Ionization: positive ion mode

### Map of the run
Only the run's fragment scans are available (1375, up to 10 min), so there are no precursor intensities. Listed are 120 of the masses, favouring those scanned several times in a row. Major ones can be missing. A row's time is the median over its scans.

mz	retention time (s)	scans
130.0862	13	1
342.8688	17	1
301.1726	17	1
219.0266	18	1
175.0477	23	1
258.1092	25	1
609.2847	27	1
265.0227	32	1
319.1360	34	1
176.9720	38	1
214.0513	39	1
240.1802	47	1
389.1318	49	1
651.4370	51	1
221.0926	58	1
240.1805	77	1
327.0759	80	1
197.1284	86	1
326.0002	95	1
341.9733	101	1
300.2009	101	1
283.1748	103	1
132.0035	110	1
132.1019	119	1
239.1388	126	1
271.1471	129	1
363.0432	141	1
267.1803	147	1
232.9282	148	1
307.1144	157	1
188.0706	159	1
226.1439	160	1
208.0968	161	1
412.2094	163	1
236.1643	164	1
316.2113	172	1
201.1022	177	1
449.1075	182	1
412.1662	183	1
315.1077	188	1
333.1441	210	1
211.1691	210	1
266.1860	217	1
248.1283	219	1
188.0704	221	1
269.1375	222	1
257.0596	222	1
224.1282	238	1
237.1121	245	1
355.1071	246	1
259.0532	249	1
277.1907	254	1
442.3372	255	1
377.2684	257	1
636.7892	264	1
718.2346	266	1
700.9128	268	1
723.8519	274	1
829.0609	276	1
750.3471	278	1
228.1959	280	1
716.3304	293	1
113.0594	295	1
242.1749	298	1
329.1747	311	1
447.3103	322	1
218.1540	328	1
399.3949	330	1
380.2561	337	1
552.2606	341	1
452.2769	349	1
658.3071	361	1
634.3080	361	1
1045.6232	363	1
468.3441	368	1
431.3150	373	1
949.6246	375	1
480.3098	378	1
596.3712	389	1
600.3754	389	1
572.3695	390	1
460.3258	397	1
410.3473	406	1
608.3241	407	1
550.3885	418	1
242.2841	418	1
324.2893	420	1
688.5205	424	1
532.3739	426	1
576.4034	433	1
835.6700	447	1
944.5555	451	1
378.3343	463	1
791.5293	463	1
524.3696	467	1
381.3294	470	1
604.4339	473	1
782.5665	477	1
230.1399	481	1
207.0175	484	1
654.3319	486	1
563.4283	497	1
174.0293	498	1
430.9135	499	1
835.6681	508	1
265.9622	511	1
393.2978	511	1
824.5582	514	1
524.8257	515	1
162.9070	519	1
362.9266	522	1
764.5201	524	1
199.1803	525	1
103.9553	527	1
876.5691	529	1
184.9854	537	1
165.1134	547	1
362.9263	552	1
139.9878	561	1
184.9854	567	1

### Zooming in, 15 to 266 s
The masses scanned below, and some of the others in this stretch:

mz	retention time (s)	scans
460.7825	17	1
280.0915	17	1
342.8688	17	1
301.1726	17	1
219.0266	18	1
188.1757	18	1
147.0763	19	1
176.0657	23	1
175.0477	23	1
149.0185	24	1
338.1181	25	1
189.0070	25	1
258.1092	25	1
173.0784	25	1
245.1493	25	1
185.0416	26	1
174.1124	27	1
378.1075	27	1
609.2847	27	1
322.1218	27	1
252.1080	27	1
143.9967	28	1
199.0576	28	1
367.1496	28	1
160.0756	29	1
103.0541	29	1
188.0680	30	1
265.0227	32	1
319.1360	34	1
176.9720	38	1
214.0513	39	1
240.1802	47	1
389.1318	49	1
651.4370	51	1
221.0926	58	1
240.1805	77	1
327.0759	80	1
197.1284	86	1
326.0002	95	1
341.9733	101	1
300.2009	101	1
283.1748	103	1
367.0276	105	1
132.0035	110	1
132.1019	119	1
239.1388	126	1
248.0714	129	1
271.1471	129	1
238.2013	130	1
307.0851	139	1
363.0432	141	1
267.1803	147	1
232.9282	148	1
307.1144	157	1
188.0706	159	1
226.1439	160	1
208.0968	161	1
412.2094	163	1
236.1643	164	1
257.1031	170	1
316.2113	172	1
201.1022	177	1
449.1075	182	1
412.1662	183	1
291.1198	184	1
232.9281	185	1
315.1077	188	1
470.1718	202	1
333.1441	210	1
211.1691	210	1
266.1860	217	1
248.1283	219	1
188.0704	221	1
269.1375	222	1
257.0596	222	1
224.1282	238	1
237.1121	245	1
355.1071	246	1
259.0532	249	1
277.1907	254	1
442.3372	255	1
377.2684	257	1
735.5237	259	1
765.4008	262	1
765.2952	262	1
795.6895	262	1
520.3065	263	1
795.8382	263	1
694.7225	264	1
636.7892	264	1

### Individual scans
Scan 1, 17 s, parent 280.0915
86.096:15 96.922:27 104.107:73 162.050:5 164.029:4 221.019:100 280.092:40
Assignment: Glycero-3-phosphocholine, C[N+](C)(C)CCOP(=O)([O-])OCC(O)CO; C8H20NO6P, [M+Na]+. No standard was run. Class: Glycerophospholipids.
Peaks: m/z 86.096 C5H12N+; m/z 104.107 C5H14NO+ choline; m/z 221.019 C5H11NaO6P+ (*CCOP(=O)([O-])OCC(O)CO); m/z 280.092 precursor
Chance of each structure for C8H20NO6P [M+Na]+: Glycero-3-phosphocholine, C[N+](C)(C)CCOP(=O)([O-])OCC(O)CO (96%); not listed (4%)

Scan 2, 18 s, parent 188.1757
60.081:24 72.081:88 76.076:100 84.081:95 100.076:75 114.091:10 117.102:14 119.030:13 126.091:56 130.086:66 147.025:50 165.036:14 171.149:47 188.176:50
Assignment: [M+H]+ of C9H21N3O; a weak lead is N1-Acetylspermidine, CC(=O)NCCCNCCCCN or something close to it.
Peaks: m/z 60.081 C3H10N+; m/z 72.081 C4H10N+; m/z 76.076 C3H10NO+; m/z 84.081 C5H10N+; m/z 100.076 C5H10NO+; m/z 114.091 C6H12NO+; m/z 117.102 C5H13N2O+; m/z 171.149 C9H19N2O+; m/z 188.176 precursor
Chance of each structure: N1-Acetylspermidine, CC(=O)NCCCNCCCCN as [M+H]+ (21%); C[N+](C)(C)CC(=O)NCCCCN as [M]+ (in silico) (8%); not listed (71%)

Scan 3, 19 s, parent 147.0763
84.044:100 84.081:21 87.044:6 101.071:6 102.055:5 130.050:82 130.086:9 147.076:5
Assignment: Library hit: Glutamine; C5H10N2O3; [M+H]+; N=C(O)CCC(N)C(=O)O. Belongs to Organic acids and derivatives / Carboxylic acids and derivatives.
Peaks: m/z 84.044 C4H6NO+; m/z 101.071 C4H9N2O+; m/z 102.055 C4H8NO2+; m/z 130.050 C5H8NO3+; m/z 147.076 precursor

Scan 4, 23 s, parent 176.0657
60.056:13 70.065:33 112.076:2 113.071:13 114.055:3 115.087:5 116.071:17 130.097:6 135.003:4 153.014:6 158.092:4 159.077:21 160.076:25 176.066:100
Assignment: By mass alone: 113.071 C5H9N2O+.

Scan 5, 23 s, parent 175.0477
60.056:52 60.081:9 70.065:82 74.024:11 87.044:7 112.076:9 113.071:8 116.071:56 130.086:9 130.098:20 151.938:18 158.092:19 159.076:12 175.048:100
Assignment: Composition C7H8N2NaO2+; not identified further. This ion alone may not settle the call.

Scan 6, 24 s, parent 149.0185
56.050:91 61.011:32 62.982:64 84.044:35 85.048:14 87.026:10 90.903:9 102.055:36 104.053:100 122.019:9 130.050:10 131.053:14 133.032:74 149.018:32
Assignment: No confident match or formula.

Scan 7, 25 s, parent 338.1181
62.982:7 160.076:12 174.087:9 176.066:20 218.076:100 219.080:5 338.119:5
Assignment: Neutral losses: C6H10O5 to 176.066. By mass alone: 174.087 C6H12N3O3+. Formula candidates: C15H20N3O4S+, score 0.08.

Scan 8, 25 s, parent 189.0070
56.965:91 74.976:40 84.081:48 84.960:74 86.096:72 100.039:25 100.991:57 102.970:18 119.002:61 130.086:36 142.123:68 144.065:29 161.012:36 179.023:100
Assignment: Reads as calcium adduct ion (CaC5H9O5+).

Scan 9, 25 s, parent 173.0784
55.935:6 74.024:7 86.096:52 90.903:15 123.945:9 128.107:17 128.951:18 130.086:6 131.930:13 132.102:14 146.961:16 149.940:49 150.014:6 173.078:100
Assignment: Reads as inorganic or metal-containing ion.

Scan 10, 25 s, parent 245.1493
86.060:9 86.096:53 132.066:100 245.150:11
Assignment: Likely CC(C)CC(N)C(=O)N1CC(O)CC1C(=O)O or a close isomer (C11H20N2O4, [M+H]+). Class: Carboxylic acids and derivatives.
Peaks: m/z 86.060 C4H8NO+; m/z 86.096 C5H12N+; m/z 132.066 C5H10NO3+; m/z 245.150 precursor

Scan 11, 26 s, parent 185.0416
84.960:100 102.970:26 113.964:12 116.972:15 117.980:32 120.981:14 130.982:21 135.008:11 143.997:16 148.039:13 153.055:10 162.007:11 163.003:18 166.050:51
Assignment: Composition C6H10NaO5+; not identified further. This ion alone may not settle the call. Some main peaks are unassigned, so the spectrum may be mixed.

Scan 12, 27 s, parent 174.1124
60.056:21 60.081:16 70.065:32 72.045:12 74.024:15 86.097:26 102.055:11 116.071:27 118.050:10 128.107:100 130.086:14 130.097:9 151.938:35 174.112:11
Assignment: [M+H]+ of C8H15NO3; best candidate, uncertain: CC(=O)CC(C)NC(C)C(=O)O. Class: Carboxylic acids and derivatives.
Peaks: m/z 60.081 C3H10N+; m/z 70.065 C4H8N+; m/z 72.045 C3H6NO+; m/z 74.024 C2H4NO2+; m/z 86.097 C5H12N+; m/z 102.055 C4H8NO2+; m/z 116.071 C5H10NO2+; m/z 118.050 C4H8NO3+; m/z 128.107 C7H14NO+; m/z 130.086 C6H12NO2+; m/z 174.112 precursor
Chance of each structure for C8H15NO3 [M+H]+: CC(=O)CC(C)NC(C)C(=O)O (56%); N-acetyl-l-leucine, CC(=O)NC(CC(C)C)C(=O)O (7%); not listed (37%)

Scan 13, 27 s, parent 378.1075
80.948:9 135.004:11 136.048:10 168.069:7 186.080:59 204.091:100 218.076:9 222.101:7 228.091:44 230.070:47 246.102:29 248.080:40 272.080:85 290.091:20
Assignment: Unassigned.

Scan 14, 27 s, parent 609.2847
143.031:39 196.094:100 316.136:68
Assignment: Best ion formula, uncertain: C24H46N2NaO14+. Class: Carboxylic acids and derivatives.
Peaks: m/z 143.031 C4H8NaO4+; m/z 196.094 C8H15NNaO3+; m/z 316.136 C12H23NNaO7+

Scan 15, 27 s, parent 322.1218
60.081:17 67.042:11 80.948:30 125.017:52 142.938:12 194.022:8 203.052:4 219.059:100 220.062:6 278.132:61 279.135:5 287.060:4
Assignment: Neutral losses: CO2 to 278.132. Formula candidates: C15H20N3O3S+, score 0.61. The first would be C15H19N3O3S as [M+H]+. If C15H20N3O3S+: fragment formulas: 278.132 C14H20N3OS+, 219.059 C11H11N2OS+, 203.052 C12H11OS+, 125.017 C5H5N2S+, 60.081 C3H10N+.

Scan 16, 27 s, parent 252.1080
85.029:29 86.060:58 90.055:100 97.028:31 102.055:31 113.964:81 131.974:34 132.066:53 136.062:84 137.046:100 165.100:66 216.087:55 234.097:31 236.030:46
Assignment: C9H18NO7+; most likely C9H17NO7 as [M+H]+. No structure assigned. This scan alone may not settle the call.
Peaks: m/z 85.029 C4H5O2+; m/z 86.060 C4H8NO+; m/z 90.055 C3H8NO2+; m/z 97.028 C5H5O2+; m/z 102.055 C4H8NO2+; m/z 132.066 C5H10NO3+; m/z 216.087 C9H14NO5+; m/z 234.097 C9H16NO6+
Chance of each structure for C9H17NO7 [M+H]+: CC(NC(C=O)C(O)C(O)C(O)CO)C(=O)O (8%); N-(1-deoxy-fructopyranos-1-yl)-alanine betaine, CC(NCC1(O)OCC(O)C(O)C1O)C(=O)O (5%); N-(1-Deoxy-1-fructosyl)alanine, CC(NCC1(O)OC(CO)C(O)C1O)C(=O)O (4%); not listed (83%)

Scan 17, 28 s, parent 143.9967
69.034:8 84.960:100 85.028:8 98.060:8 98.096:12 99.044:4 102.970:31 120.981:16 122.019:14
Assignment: Reads as inorganic or metal-containing ion.

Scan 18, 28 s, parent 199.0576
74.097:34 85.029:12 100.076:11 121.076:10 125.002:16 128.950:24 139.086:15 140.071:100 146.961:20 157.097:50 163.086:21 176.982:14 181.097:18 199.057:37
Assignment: Best ion formula, uncertain: C7H12NaO5+. This ion alone may not settle the call. Some main peaks are unassigned, so the spectrum may be mixed.

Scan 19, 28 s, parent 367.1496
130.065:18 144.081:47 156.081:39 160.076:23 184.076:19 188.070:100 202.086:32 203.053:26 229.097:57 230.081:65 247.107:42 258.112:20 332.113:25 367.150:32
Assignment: Likely 1-beta-D-Glucopyranosyl-L-tryptophan, NC(Cc1cn(C2OC(CO)C(O)C(O)C2O)c2ccccc12)C(=O)O or a close isomer (C17H22N2O7, [M+H]+).
Peaks: m/z 130.065 C9H8N+; m/z 144.081 C10H10N+; m/z 156.081 C11H10N+; m/z 160.076 C10H10NO+; m/z 184.076 C12H10NO+; m/z 188.070 C11H10NO2+; m/z 202.086 C12H12NO2+; m/z 229.097 C13H13N2O2+; m/z 230.081 C13H12NO3+; m/z 247.107 C13H15N2O3+; m/z 258.112 C15H16NO3+; m/z 332.113 C17H18NO6+; m/z 367.150 precursor

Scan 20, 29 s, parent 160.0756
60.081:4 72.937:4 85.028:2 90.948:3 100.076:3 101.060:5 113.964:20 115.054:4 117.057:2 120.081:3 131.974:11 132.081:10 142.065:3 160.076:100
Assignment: Composition C10H10NO+; not identified further.

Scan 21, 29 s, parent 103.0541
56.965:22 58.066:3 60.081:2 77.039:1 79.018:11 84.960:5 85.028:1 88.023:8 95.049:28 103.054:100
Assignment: Best ion formula, uncertain: C8H7+. Possibly formed in the source.

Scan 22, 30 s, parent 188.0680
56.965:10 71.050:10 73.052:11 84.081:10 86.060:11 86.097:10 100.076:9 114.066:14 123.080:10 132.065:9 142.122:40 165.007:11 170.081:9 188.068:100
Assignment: Composition C9H11NNaO2+; not identified further. This ion alone may not settle the call.

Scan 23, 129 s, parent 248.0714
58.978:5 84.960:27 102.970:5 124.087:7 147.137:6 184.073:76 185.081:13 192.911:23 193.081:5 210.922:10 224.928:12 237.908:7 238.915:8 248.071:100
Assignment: By mass alone: 124.087 C6H10N3+.

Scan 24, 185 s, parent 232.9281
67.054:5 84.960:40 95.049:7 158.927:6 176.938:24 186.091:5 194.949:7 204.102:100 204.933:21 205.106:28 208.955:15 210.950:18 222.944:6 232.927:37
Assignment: Reads as inorganic or metal-containing ion. This scan alone may not settle the call.

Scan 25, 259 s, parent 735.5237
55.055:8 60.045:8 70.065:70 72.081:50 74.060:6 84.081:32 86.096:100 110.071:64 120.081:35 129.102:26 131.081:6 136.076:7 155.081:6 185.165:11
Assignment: By mass alone: 155.081 C7H11N2O2+, 136.076 C8H10NO+, 131.081 C5H11N2O2+, 129.102 C6H13N2O+, 120.081 C8H10N+, 110.071 C5H8N3+, 86.096 C5H12N+, 84.081 C5H10N+, 74.060 C3H8NO+, 72.081 C4H10N+, 70.065 C4H8N+, 60.045 C2H6NO+, 55.055 C4H7+. Commonly read as 120.081 (phenylalanine immonium), 110.071 (histidine immonium), 86.096 (leucine or isoleucine immonium), though other structures fit.

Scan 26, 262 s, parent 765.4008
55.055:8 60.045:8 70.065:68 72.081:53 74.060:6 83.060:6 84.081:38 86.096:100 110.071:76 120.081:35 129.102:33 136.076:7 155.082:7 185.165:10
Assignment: By mass alone: 155.082 C7H11N2O2+, 136.076 C8H10NO+, 129.102 C6H13N2O+, 120.081 C8H10N+, 110.071 C5H8N3+, 86.096 C5H12N+, 84.081 C5H10N+, 83.060 C4H7N2+, 74.060 C3H8NO+, 72.081 C4H10N+, 70.065 C4H8N+, 60.045 C2H6NO+, 55.055 C4H7+. Commonly read as 120.081 (phenylalanine immonium), 110.071 (histidine immonium), 86.096 (leucine or isoleucine immonium), though other structures fit.

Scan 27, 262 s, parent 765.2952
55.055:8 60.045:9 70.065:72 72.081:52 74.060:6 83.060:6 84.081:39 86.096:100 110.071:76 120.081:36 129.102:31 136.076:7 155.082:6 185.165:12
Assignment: By mass alone: 155.082 C7H11N2O2+, 136.076 C8H10NO+, 129.102 C6H13N2O+, 120.081 C8H10N+, 110.071 C5H8N3+, 86.096 C5H12N+, 84.081 C5H10N+, 83.060 C4H7N2+, 74.060 C3H8NO+, 72.081 C4H10N+, 70.065 C4H8N+, 60.045 C2H6NO+, 55.055 C4H7+. Commonly read as 120.081 (phenylalanine immonium), 110.071 (histidine immonium), 86.096 (leucine or isoleucine immonium), though other structures fit.

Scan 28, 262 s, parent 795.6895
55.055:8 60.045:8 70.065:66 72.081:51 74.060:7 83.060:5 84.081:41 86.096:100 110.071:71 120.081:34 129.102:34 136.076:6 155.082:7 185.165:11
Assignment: By mass alone: 155.082 C7H11N2O2+, 136.076 C8H10NO+, 129.102 C6H13N2O+, 120.081 C8H10N+, 110.071 C5H8N3+, 86.096 C5H12N+, 84.081 C5H10N+, 83.060 C4H7N2+, 74.060 C3H8NO+, 72.081 C4H10N+, 70.065 C4H8N+, 60.045 C2H6NO+, 55.055 C4H7+. Commonly read as 120.081 (phenylalanine immonium), 110.071 (histidine immonium), 86.096 (leucine or isoleucine immonium), though other structures fit.

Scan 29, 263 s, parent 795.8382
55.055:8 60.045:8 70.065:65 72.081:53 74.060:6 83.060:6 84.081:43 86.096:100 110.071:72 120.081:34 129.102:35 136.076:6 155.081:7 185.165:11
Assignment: By mass alone: 155.081 C7H11N2O2+, 136.076 C8H10NO+, 129.102 C6H13N2O+, 120.081 C8H10N+, 110.071 C5H8N3+, 86.096 C5H12N+, 84.081 C5H10N+, 83.060 C4H7N2+, 74.060 C3H8NO+, 72.081 C4H10N+, 70.065 C4H8N+, 60.045 C2H6NO+, 55.055 C4H7+. Commonly read as 120.081 (phenylalanine immonium), 110.071 (histidine immonium), 86.096 (leucine or isoleucine immonium), though other structures fit.

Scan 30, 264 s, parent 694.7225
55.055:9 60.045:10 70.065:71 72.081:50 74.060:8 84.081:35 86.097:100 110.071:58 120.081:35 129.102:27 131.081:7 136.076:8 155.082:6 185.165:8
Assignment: By mass alone: 155.082 C7H11N2O2+, 136.076 C8H10NO+, 131.081 C5H11N2O2+, 129.102 C6H13N2O+, 120.081 C8H10N+, 110.071 C5H8N3+, 86.097 C5H12N+, 84.081 C5H10N+, 74.060 C3H8NO+, 72.081 C4H10N+, 70.065 C4H8N+, 60.045 C2H6NO+, 55.055 C4H7+. Commonly read as 120.081 (phenylalanine immonium), 110.071 (histidine immonium), 86.097 (leucine or isoleucine immonium), though other structures fit.

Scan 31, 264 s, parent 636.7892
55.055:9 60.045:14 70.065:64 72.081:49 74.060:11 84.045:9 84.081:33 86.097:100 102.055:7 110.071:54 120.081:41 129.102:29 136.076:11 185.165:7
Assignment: By mass alone: 136.076 C8H10NO+, 129.102 C6H13N2O+, 120.081 C8H10N+, 110.071 C5H8N3+, 102.055 C4H8NO2+, 86.097 C5H12N+, 84.081 C5H10N+, 84.045 C4H6NO+, 74.060 C3H8NO+, 72.081 C4H10N+, 70.065 C4H8N+, 60.045 C2H6NO+, 55.055 C4H7+. Commonly read as 120.081 (phenylalanine immonium), 110.071 (histidine immonium), 86.097 (leucine or isoleucine immonium), though other structures fit.

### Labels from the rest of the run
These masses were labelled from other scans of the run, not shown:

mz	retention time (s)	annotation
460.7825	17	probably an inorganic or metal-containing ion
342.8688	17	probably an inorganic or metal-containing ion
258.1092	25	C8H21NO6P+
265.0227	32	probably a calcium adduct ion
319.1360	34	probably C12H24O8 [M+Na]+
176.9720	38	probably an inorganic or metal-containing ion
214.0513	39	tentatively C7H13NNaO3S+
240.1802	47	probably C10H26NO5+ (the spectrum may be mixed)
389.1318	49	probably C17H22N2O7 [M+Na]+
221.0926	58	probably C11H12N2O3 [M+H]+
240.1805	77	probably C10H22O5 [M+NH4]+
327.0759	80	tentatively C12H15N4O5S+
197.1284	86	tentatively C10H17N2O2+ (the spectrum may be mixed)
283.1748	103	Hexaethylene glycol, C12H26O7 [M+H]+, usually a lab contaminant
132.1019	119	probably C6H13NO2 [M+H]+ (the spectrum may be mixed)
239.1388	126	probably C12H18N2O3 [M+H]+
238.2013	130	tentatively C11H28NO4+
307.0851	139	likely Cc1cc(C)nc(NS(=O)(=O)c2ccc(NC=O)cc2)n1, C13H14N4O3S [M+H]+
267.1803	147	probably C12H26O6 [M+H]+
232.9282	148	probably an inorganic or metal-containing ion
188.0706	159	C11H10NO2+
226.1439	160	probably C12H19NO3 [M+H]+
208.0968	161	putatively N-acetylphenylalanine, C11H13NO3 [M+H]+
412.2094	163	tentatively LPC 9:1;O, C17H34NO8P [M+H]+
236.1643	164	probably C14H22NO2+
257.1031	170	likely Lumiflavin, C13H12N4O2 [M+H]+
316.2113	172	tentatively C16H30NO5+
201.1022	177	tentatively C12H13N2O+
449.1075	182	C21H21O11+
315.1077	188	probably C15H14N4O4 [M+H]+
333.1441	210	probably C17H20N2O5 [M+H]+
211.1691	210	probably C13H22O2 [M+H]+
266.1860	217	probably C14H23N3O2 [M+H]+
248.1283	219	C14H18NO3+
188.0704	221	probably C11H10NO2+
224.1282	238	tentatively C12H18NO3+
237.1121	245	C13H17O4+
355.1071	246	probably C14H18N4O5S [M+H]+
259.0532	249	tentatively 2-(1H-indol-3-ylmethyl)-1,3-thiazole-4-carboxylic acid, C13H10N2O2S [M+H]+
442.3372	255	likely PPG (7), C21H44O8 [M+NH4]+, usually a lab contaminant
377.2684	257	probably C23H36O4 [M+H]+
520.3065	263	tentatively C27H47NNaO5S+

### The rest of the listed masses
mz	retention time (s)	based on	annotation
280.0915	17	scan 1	Glycero-3-phosphocholine, C8H20NO6P [M+Na]+
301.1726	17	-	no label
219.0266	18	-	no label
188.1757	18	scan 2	tentatively N1-Acetylspermidine or an isomer, C9H21N3O [M+H]+
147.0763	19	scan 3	putatively Glutamine, C5H10N2O3 [M+H]+
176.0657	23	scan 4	no label
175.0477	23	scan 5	probably C7H8N2NaO2+
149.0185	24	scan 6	no label
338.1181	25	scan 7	no label
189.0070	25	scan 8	probably a calcium adduct ion
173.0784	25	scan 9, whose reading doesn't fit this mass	no label
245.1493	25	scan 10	likely CC(C)CC(N)C(=O)N1CC(O)CC1C(=O)O or an isomer, C11H20N2O4 [M+H]+
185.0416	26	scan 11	probably C6H10NaO5+ (the spectrum may be mixed)
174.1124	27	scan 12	tentatively CC(=O)CC(C)NC(C)C(=O)O, C8H15NO3 [M+H]+
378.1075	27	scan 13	no label
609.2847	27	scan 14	tentatively C24H46N2NaO14+
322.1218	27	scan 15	no label
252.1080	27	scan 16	probably C9H17NO7 [M+H]+
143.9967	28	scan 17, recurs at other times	probably an inorganic or metal-containing ion (perhaps background, or a peak's tail)
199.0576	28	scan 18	tentatively C7H12NaO5+ (the spectrum may be mixed)
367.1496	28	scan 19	likely 1-beta-D-Glucopyranosyl-L-tryptophan or an isomer, C17H22N2O7 [M+H]+
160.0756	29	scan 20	probably C10H10NO+
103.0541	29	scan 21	tentatively C8H7+
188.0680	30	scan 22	probably C9H11NNaO2+
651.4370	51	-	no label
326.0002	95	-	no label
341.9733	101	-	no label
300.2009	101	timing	probably [M+NH4]+ of the molecule that gives 283.1748 (Hexaethylene glycol), usually a lab contaminant
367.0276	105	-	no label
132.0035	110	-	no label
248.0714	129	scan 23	no label
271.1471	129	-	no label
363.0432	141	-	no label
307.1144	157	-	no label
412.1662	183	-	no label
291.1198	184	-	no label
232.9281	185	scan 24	probably an inorganic or metal-containing ion
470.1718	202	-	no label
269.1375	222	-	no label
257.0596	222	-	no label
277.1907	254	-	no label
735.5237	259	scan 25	no label
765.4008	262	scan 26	no label
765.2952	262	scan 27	no label
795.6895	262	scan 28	no label
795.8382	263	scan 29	no label
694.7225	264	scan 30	no label
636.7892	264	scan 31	no label

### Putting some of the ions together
- At 103 s, 2 masses probably come from one molecule, Hexaethylene glycol (C12H26O7), usually a lab contaminant: 283.1748 [M+H]+ and 300.2009 [M+NH4]+.